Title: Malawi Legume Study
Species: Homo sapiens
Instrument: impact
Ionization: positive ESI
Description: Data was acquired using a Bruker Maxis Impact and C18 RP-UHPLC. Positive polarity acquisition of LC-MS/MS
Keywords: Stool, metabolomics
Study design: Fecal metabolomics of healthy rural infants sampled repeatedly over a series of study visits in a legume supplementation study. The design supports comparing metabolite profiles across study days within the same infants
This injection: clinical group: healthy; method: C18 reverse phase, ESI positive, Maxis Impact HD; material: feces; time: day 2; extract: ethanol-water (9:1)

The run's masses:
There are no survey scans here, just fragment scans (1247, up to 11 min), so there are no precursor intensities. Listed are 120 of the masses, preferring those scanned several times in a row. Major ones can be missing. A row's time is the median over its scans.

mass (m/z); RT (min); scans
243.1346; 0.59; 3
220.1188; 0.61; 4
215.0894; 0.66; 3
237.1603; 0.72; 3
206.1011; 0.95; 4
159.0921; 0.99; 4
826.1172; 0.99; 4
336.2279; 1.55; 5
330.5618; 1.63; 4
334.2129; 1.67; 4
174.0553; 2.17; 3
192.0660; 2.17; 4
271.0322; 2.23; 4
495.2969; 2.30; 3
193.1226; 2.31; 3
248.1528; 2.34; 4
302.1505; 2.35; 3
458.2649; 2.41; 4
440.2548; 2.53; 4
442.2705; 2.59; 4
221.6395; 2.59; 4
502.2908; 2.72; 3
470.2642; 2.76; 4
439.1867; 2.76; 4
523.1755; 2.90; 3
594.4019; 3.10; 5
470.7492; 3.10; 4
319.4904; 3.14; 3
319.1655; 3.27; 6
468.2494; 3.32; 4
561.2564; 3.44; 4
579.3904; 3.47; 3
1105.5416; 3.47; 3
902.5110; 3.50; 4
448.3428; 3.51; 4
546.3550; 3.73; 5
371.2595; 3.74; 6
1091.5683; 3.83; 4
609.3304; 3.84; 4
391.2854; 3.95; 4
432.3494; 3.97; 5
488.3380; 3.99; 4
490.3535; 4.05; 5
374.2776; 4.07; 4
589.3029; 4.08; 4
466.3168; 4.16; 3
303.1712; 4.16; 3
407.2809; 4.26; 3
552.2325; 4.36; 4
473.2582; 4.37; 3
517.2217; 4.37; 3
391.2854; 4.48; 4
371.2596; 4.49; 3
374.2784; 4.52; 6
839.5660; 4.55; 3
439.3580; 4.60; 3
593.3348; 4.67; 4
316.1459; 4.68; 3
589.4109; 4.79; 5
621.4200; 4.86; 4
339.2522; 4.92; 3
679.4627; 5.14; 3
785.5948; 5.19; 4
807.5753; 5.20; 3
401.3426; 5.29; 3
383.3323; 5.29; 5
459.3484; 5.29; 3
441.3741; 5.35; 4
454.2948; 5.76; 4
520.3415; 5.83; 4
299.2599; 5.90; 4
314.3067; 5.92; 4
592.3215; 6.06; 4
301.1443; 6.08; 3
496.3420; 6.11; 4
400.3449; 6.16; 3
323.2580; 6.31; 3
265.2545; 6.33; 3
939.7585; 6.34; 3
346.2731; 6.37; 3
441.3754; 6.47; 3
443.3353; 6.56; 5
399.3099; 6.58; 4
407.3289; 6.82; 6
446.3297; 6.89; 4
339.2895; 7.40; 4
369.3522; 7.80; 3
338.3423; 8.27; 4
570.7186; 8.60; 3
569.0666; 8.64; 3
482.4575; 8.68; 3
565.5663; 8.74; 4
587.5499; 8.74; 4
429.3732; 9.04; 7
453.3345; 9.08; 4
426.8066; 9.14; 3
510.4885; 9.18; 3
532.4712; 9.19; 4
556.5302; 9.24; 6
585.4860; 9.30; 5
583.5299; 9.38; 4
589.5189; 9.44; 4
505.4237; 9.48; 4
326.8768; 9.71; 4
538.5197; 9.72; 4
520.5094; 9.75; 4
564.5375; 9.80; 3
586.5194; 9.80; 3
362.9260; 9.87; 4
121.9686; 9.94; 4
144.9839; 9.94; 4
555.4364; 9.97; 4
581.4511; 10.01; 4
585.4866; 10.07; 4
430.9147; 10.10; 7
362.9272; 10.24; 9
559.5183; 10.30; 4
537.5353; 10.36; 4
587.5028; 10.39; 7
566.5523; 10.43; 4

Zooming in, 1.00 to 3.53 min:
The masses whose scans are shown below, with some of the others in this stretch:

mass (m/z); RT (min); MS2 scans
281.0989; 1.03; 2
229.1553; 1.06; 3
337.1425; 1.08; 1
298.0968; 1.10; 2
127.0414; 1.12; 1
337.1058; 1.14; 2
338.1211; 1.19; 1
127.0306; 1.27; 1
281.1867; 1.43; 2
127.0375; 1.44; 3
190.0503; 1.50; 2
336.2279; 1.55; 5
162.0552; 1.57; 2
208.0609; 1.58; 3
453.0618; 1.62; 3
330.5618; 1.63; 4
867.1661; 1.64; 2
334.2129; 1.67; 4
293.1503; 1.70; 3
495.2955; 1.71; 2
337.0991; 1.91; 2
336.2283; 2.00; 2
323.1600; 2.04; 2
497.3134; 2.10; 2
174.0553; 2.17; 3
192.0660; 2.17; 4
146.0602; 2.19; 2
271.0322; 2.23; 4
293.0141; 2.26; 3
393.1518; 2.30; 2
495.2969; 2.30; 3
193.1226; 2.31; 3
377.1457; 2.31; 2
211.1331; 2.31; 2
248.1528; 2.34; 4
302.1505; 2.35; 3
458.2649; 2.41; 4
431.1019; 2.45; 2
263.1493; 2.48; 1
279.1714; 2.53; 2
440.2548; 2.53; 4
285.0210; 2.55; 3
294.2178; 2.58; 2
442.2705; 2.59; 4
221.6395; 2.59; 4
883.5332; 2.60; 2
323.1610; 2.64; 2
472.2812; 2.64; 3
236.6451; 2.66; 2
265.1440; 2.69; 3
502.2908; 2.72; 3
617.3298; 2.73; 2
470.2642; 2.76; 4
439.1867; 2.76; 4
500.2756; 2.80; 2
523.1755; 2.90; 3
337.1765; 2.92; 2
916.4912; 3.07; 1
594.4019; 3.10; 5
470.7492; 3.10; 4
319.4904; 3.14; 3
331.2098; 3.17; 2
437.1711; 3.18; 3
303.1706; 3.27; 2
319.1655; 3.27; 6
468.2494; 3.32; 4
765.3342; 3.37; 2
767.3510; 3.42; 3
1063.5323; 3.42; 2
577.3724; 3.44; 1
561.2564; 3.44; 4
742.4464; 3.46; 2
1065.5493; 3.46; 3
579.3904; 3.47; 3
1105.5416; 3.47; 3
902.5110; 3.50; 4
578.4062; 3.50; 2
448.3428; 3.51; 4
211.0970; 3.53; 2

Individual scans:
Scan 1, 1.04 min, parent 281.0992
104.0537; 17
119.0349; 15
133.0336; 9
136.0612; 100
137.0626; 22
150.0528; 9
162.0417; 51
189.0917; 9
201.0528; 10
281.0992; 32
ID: Ion C10H13N6O4+, likely [M+H]+ of C10H12N6O4; structure open. (p = 0.88).
Fragment ions: 281.0992 C10H13N6O4+ (precursor) | 201.0528 C8H5N6O+ | 162.0417 C6H4N5O+
Candidates for C10H12N6O4 [M+H]+, with the chance of each: 3-hydroxy-2-(7H-purin-6-ylcarbamoylamino)butanoic acid, CC(O)C(NC(=O)Nc1ncnc2nc[nH]c12)C(=O)O (31%) | 5-(6-aminopurin-9-yl)-3,4-dihydroxyoxolane-2-carboxamide, NC(=O)C1OC(n2cnc3c(N)ncnc32)C(O)C1O (7%) | CC(O)C(NC(=O)Nc1ncnc2[nH]ncc12)C(=O)O (4%) | something else (58%)

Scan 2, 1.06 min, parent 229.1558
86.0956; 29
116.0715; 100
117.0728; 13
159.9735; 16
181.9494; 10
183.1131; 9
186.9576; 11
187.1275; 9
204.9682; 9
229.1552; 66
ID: Ion C11H21N2O3+, likely [M+H]+ of C11H20N2O3; structure open. (p = 0.89).
Fragment ions: 229.1552 C11H21N2O3+ (precursor) | 183.1131 C9H15N2O2+ (C2H6O lost) | 116.0715 C5H10NO2+ | 86.0956 C5H12N+
Candidates for C11H20N2O3 [M+H]+, with the chance of each: H-Ile-Pro-OH, CCC(C)C(N)C(=O)N1CCCC1C(=O)O (14%) | something else (86%)

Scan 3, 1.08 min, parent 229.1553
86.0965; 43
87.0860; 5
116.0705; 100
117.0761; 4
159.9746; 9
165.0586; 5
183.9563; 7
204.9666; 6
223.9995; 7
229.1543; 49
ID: Ion C11H21N2O3+, likely [M+H]+ of C11H20N2O3; structure open. (p = 0.98).
Fragment ions: 229.1543 C11H21N2O3+ (precursor) | 116.0705 C5H10NO2+ | 86.0965 C5H12N+
Candidates for C11H20N2O3 [M+H]+, with the chance of each: H-Ile-Pro-OH, CCC(C)C(N)C(=O)N1CCCC1C(=O)O (33%) | Leucylproline, CC(C)CC(N)C(=O)N1CCCC1C(=O)O (8%) | something else (59%)

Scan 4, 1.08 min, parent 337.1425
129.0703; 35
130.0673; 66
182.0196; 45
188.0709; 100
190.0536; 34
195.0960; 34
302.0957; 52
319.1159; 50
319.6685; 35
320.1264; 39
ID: Fragments with one fitting formula: 129.0703 C10H9+. Formula: undetermined. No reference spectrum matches.

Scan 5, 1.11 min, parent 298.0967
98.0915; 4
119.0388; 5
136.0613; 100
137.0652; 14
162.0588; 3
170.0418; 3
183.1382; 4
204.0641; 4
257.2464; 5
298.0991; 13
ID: [M+H]+ of C11H15N5O3S; a weak lead is 5'-methylthioadenosine, CSCC1OC(n2cnc3c(N)ncnc32)C(O)C1O or something close to it. A better scan would help confirm this. (p = 0.52).
Fragment ions: 298.0991 C11H16N5O3S+ (precursor) | 136.0613 C5H6N5+
Candidates for C11H15N5O3S [M+H]+, with the chance of each: 5'-methylthioadenosine, CSCC1OC(n2cnc3c(N)ncnc32)C(O)C1O (24%) | CSC1C(O)C(CO)OC1n1cnc2c(N)ncnc21 (8%) | 2-(6-aminopurin-9-yl)-5-(2-sulfanylethyl)oxolane-3,4-diol, Nc1ncnc2c1ncn2C1OC(CCS)C(O)C1O (3%) | something else (65%)

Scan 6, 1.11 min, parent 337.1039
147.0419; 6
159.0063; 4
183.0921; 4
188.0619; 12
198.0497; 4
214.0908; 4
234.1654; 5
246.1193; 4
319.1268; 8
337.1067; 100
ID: Tentative composition C18H18NaO5+. This ion alone may not settle the call.

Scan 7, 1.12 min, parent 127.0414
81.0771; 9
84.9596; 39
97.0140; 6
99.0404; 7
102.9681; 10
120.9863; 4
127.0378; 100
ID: Likely inorganic or metal-containing ion. A better scan would help confirm this. (p = 0.64)

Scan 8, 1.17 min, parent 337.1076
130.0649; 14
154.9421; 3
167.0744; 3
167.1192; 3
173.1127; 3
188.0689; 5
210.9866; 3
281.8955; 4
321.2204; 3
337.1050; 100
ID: Fragments with one fitting formula: 167.1192 C9H15N2O+. Formula: undetermined. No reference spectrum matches.

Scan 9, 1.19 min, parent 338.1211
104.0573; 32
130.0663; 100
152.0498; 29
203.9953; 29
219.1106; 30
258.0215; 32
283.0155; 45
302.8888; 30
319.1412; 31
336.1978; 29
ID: Fragments with one fitting formula: 130.0663 C9H8N+. Possible markers: 130.0663 (indole methylene). Formula: undetermined. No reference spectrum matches.

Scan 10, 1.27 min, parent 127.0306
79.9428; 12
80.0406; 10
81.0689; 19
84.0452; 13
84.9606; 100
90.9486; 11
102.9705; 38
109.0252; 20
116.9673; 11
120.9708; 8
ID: Likely inorganic or metal-containing ion. (p = 0.80)

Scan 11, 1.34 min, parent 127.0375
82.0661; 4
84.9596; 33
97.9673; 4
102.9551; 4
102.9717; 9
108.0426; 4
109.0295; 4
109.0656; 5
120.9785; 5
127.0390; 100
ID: Likely inorganic or metal-containing ion. (p = 0.80)

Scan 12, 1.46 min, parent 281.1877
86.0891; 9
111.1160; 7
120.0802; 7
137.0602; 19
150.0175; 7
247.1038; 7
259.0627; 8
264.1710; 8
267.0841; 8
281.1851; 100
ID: Tentative composition C15H25N2O3+. A better scan would help confirm this.

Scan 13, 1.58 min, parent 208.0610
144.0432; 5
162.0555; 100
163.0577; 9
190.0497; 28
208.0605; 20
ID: The ion is C10H10NO4+. (p = 1.00).
Fragment ions: 208.0605 C10H10NO4+ (precursor) | 190.0497 C10H8NO3+ (H2O lost) | 162.0555 C9H8NO2+ (CH2O2 lost)

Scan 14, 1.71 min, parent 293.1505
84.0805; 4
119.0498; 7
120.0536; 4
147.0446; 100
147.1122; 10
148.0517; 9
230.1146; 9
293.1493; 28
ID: Ion C15H21N2O4+, likely [M+H]+ of C15H20N2O4; structure open. (p = 0.95).
Fragment ions: 293.1493 C15H21N2O4+ (precursor) | 147.1122 C6H15N2O2+ | 147.0446 C9H7O2+ | 119.0498 C8H7O+
Candidates for C15H20N2O4 [M+H]+, with the chance of each: NC(CCCCNC(=O)C=Cc1ccc(O)cc1)C(=O)O (in silico) (25%) | something else (75%)

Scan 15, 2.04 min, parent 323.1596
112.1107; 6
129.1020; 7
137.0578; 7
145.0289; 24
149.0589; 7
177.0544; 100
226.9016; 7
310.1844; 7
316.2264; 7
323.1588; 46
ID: Ion C16H23N2O5+, likely [M+H]+ of C16H22N2O5; structure open. (p = 0.83).
Fragment ions: 323.1588 C16H23N2O5+ (precursor) | 177.0544 C10H9O3+ | 145.0289 C9H5O2+ | 129.1020 C6H13N2O+

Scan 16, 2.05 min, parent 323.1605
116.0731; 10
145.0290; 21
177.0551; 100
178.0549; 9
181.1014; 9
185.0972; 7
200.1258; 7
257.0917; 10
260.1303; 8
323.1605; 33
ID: Ion C16H23N2O5+, likely [M+H]+ of C16H22N2O5; structure open. (p = 0.91).
Fragment ions: 323.1605 C16H23N2O5+ (precursor) | 260.1303 C15H18NO3+ (CH5NO2 lost) | 257.0917 C14H13N2O3+ | 185.0972 C13H13O+ | 181.1014 C14H13+ | 177.0551 C10H9O3+ | 145.0290 C9H5O2+

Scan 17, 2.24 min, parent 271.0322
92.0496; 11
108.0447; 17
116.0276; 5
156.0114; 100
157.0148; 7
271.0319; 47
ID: Putatively sulfamethizole (C9H10N4O2S2, [M+H]+): Cc1nnc(NS(=O)(=O)c2ccc(N)cc2)s1.
Fragment ions: 271.0319 C9H11N4O2S2+ (precursor) | 156.0114 C6H6NO2S+ | 116.0276 C3H6N3S+ | 108.0447 C6H6NO+ | 92.0496 C6H6N+

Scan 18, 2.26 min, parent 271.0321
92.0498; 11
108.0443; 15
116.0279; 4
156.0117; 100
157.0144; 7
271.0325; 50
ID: [M+H]+ of sulfamethizole (C9H10N4O2S2); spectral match. Cc1nnc(NS(=O)(=O)c2ccc(N)cc2)s1.
Fragment ions: 271.0325 C9H11N4O2S2+ (precursor) | 156.0117 C6H6NO2S+ | 116.0279 C3H6N3S+ | 108.0443 C6H6NO+ | 92.0498 C6H6N+

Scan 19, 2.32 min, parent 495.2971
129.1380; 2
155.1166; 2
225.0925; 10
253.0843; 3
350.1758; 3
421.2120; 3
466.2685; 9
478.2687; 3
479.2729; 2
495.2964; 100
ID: Ion C28H39N4O4+, likely [M+H]+ of C28H38N4O4; structure open. (p = 0.96).
Fragment ions: 495.2964 C28H39N4O4+ (precursor) | 478.2687 C28H36N3O4+ (NH3 lost) | 466.2685 C27H36N3O4+ (CH3N lost) | 421.2120 C25H29N2O4+ (C3H10N2 lost) | 350.1758 C22H24NO3+ | 253.0843 C14H11N3O2+• | 225.0925 C15H13O2+ | 129.1380 C7H17N2+
Candidates for C28H38N4O4 [M+H]+, with the chance of each: O=C1CC2NCCCNCCCCN(CCCN1)C(=O)CCc1ccc(O)c(c1)Oc1ccc2cc1 (in silico) (8%) | O=C1CC2NCCCNCCCCN(CCCN1)C(=O)C(Cc1ccc(O)cc1)c1cc2ccc1O (in silico) (3%) | something else (89%)

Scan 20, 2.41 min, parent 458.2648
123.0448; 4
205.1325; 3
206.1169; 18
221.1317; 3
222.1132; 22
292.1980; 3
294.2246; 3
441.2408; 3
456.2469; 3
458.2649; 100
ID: Ion C25H36N3O5+, likely [M+H]+ of C25H35N3O5; structure open. (p = 0.91). Likely class: Phenols.
Fragment ions: 458.2649 C25H36N3O5+ (precursor) | 441.2408 C25H33N2O5+ (NH3 lost) | 294.2246 C21H28N+ | 222.1132 C12H16NO3+ | 221.1317 C17H17+ | 206.1169 C12H16NO2+ | 123.0448 C7H7O2+

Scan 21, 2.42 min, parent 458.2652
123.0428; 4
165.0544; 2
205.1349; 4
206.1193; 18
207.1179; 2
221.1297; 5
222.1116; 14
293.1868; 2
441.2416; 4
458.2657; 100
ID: Ion C25H36N3O5+, likely [M+H]+ of C25H35N3O5; structure open. (p = 0.94). Likely class: Phenols.
Fragment ions: 441.2416 C25H33N2O5+ (NH3 lost) | 293.1868 C16H25N2O3+ | 222.1116 C12H16NO3+ | 221.1297 C12H17N2O2+ | 207.1179 C16H15+ | 206.1193 C12H16NO2+ | 205.1349 C12H17N2O+ | 165.0544 C9H9O3+ | 123.0428 C5H5N3O+•

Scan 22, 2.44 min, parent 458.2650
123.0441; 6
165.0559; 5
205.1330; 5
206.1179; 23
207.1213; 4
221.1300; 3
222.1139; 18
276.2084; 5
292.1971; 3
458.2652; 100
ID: Ion C25H36N3O5+, likely [M+H]+ of C25H35N3O5; structure open. (p = 0.93).
Fragment ions: 458.2652 C25H36N3O5+ (precursor) | 276.2084 C16H26N3O+ | 222.1139 C12H16NO3+ | 221.1300 C12H17N2O2+ | 206.1179 C12H16NO2+ | 205.1330 C12H17N2O+ | 165.0559 C9H9O3+ | 123.0441 C7H7O2+

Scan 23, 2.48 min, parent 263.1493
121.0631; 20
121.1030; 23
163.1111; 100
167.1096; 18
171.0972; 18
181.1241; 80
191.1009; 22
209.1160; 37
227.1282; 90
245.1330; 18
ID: Ion C12H23O6+, likely [M+H]+ of C12H22O6; structure open. (p = 0.77).
Fragment ions: 227.1282 C12H19O4+ (2 H2O lost) | 181.1241 C11H17O2+ | 163.1111 C11H15O+

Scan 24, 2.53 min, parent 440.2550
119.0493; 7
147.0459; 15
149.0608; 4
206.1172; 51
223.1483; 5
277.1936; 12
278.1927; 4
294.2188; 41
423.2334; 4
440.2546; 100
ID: Ion C25H34N3O4+, likely [M+H]+ of C25H33N3O4; structure open. (p = 0.92).
Fragment ions: 440.2546 C25H34N3O4+ (precursor) | 294.2188 C16H28N3O2+ | 278.1927 C20H24N+ | 277.1936 C16H25N2O2+ | 223.1483 C17H19+ | 206.1172 C12H16NO2+ | 149.0608 C9H9O2+ | 119.0493 C8H7O+
Candidates for C25H33N3O4 [M+H]+, with the chance of each: NCCCCN(CCCNC(=O)CCc1ccc(O)cc1)C(=O)C=Cc1ccc(O)cc1 (in silico) (13%) | O=C(C=Cc1ccc(O)cc1)NCCCCNCCCNC(=O)CCc1ccc(O)cc1 (in silico) (9%) | something else (78%)

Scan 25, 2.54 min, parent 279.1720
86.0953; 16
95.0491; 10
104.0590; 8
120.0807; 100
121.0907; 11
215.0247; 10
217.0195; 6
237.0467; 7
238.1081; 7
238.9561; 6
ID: Ion C15H23N2O3+, likely [M+H]+ of C15H22N2O3; structure open. (p = 0.91).
Fragment ions: 120.0807 C8H10N+ | 95.0491 C6H7O+
Candidates for C15H22N2O3 [M+H]+, with the chance of each: H-Phe-Leu-OH, CC(C)CC(NC(=O)C(N)Cc1ccccc1)C(=O)O (20%) | something else (80%)

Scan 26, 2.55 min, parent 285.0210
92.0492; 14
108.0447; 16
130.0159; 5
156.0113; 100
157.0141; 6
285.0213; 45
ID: [M+H]+ of Sulfachloropyridazine (C10H9ClN4O2S); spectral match. Nc1ccc(S(=O)(=O)Nc2ccc(Cl)nn2)cc1.
Fragment ions: 285.0213 C10H10ClN4O2S+ (precursor) | 156.0113 C6H6NO2S+ | 130.0159 C4H5ClN3+ | 108.0447 C6H6NO+ | 92.0492 C6H6N+

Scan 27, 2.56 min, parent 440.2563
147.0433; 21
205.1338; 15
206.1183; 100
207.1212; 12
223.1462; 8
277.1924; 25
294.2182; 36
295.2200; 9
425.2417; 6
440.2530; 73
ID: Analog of Dicoumaroyl Spermidine (O=C(C=Cc1ccc(O)cc1)NCCCCNCCCNC(=O)C=Cc1ccc(O)cc1); mass difference +2.0157, +H2. 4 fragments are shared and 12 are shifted. That gives C25H33N3O4 ([M+H]+). The scaffold is a hypothesis.
Fragment ions: 440.2530 C25H34N3O4+ (precursor) | 294.2182 C16H28N3O2+ | 277.1924 C16H25N2O2+ | 223.1462 C12H19N2O2+ | 206.1183 C12H16NO2+ | 205.1338 C12H17N2O+ | 147.0433 C7H5N3O+•

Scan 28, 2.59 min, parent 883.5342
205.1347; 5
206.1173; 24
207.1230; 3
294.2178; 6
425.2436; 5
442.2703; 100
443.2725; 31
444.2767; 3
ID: The ion is C50H71N6O8+. (p = 0.91).
Fragment ions: 294.2178 C16H28N3O2+ | 206.1173 C12H16NO2+ | 205.1347 C12H17N2O+

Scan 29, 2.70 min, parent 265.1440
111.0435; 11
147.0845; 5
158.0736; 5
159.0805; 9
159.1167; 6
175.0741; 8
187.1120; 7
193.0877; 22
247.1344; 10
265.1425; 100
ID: The ion is C15H21O4+. (p = 1.00).
Fragment ions: 265.1425 C15H21O4+ (precursor) | 247.1344 C15H19O3+ (H2O lost) | 193.0877 C11H13O3+ (C4H8O lost) | 187.1120 C13H15O+ (C2H6O3 lost) | 159.1167 C12H15+ | 159.0805 C11H11O+ | 158.0736 C11H10O+• | 111.0435 C6H7O2+

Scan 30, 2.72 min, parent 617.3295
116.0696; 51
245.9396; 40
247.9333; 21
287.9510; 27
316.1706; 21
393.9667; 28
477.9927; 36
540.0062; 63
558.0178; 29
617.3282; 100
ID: Formula: undetermined. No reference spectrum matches.

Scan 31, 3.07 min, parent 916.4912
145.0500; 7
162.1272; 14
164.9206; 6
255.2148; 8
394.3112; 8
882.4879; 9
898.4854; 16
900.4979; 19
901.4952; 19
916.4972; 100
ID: Tentative composition C45H74NO18+.

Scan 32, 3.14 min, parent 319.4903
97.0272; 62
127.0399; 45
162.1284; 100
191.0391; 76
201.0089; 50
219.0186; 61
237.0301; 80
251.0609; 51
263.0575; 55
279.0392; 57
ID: Formula: undetermined. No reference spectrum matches.

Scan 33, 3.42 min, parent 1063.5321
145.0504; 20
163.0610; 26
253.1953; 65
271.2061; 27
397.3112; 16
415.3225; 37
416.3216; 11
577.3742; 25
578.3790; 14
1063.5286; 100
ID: [M+H-H2O]+ of C51H84O24; a weak lead is CC(CCC1(O)OC2CC3C4CC=C5CC(OC6OC(CO)C(OC7OC(CO)C(O)C(O)C7OC7OC(CO)C(O)C(O)C7O)C(O)C6O)CCC5(C)C4CCC3(C)C2C1C)COC1OC(CO)C(O)C(O)C1O or something close to it. (p = 0.51).
Fragment ions: 1063.5286 C51H83O23+ (precursor) | 415.3225 C27H43O3+ | 397.3112 C27H41O2+ | 271.2061 C19H27O+ | 253.1953 C19H25+ | 163.0610 C6H11O5+ | 145.0504 C6H9O4+

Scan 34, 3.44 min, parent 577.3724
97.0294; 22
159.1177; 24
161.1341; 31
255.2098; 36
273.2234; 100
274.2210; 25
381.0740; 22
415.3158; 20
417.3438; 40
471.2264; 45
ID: Tentative composition C33H53O8+.

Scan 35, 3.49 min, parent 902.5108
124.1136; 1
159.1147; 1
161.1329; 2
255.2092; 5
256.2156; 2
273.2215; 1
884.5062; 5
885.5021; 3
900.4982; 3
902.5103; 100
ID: Tentative composition C45H76NO17+.

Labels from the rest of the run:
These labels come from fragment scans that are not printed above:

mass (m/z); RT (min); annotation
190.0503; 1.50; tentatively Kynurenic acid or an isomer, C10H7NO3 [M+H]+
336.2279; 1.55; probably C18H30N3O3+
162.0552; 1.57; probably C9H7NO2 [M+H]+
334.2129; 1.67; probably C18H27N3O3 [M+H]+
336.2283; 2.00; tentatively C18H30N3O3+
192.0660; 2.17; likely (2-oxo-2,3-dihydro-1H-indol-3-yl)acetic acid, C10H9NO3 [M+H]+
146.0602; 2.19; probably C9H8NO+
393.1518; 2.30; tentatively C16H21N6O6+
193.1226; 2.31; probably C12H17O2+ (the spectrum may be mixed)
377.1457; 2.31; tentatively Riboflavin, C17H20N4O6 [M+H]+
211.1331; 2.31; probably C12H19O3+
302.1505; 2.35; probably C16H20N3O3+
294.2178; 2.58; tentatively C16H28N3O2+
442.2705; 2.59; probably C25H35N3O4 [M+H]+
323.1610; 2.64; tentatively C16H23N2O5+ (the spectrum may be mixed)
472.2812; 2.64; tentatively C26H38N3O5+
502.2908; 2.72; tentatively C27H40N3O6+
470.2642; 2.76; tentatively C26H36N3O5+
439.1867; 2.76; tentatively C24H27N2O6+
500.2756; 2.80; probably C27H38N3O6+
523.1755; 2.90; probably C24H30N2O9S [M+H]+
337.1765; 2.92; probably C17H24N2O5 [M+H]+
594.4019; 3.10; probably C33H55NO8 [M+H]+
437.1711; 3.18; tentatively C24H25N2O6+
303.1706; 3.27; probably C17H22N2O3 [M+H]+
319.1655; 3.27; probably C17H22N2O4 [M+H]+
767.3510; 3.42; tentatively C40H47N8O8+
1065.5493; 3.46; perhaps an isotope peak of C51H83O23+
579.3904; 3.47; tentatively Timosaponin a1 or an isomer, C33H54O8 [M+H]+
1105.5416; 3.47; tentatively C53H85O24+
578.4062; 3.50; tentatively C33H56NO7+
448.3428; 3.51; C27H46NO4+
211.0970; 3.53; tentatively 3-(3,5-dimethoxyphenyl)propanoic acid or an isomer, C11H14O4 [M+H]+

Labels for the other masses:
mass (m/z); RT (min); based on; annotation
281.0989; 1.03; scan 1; probably C10H12N6O4 [M+H]+
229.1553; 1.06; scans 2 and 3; probably C11H20N2O3 [M+H]+
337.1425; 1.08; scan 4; unlabelled
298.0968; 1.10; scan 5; tentatively 5'-methylthioadenosine or an isomer, C11H15N5O3S [M+H]+
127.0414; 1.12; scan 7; probably an inorganic or metal-containing ion
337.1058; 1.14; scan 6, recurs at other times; tentatively C18H18NaO5+ (perhaps background, or a peak's tail)
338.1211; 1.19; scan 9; unlabelled
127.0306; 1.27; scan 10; probably an inorganic or metal-containing ion
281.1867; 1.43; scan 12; tentatively C15H25N2O3+
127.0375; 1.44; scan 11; probably an inorganic or metal-containing ion
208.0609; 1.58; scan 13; C10H10NO4+
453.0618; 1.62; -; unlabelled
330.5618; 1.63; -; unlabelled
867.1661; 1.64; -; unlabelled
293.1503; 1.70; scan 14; probably C15H20N2O4 [M+H]+
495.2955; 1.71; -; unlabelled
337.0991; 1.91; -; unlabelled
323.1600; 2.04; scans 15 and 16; probably C16H22N2O5 [M+H]+
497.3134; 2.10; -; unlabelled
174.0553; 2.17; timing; probably [M+H-H2O]+ of the molecule that gives 192.0660 (likely (2-oxo-2,3-dihydro-1H-indol-3-yl)acetic acid)
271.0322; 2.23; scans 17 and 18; putatively sulfamethizole, C9H10N4O2S2 [M+H]+, often an added standard
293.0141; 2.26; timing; probably [M+Na]+ of the molecule that gives 271.0322 (putatively sulfamethizole), often an added standard
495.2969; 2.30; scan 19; probably C28H38N4O4 [M+H]+
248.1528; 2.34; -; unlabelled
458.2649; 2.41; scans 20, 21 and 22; probably C25H35N3O5 [M+H]+
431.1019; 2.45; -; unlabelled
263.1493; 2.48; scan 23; probably C12H22O6 [M+H]+
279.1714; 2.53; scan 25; probably C15H22N2O3 [M+H]+
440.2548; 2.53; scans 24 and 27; probably C25H33N3O4 [M+H]+
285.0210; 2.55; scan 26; putatively Sulfachloropyridazine, C10H9ClN4O2S [M+H]+, often an added standard
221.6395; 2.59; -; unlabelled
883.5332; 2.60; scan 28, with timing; probably [2M+H]+ of the molecule that gives 442.2705 (C25H35N3O4)
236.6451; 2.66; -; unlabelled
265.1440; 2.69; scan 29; C15H21O4+
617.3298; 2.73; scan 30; unlabelled
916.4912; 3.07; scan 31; tentatively C45H74NO18+
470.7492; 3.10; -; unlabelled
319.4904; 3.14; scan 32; unlabelled
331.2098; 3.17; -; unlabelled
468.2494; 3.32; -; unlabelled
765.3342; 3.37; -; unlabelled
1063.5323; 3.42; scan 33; tentatively CC(CCC1(O)OC2CC3C4CC=C5CC(OC6OC(CO)C(OC7OC(CO)C(O)C(O)C7OC7OC(CO)C(O)C(O)C7O)C(O)C6O)CCC5(C)C4CCC3(C)C2C1C)COC1OC(CO)C(O)C(O)C1O or an isomer, C51H84O24 [M+H-H2O]+
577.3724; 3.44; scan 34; tentatively C33H53O8+
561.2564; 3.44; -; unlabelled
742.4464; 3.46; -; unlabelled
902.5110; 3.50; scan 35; tentatively C45H76NO17+

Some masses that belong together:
- At 2.17 min, 2 masses probably come from one molecule, likely (2-oxo-2,3-dihydro-1H-indol-3-yl)acetic acid (C10H9NO3): 192.0660 [M+H]+ and 174.0553 [M+H-H2O]+.
- At 2.23 min, 2 masses probably come from one molecule, putatively sulfamethizole (C9H10N4O2S2), often an added standard: 271.0322 [M+H]+ and 293.0141 [M+Na]+.
- At 2.59 min, 2 masses probably come from one molecule, C25H35N3O4: 442.2705 [M+H]+ and 883.5332 [2M+H]+.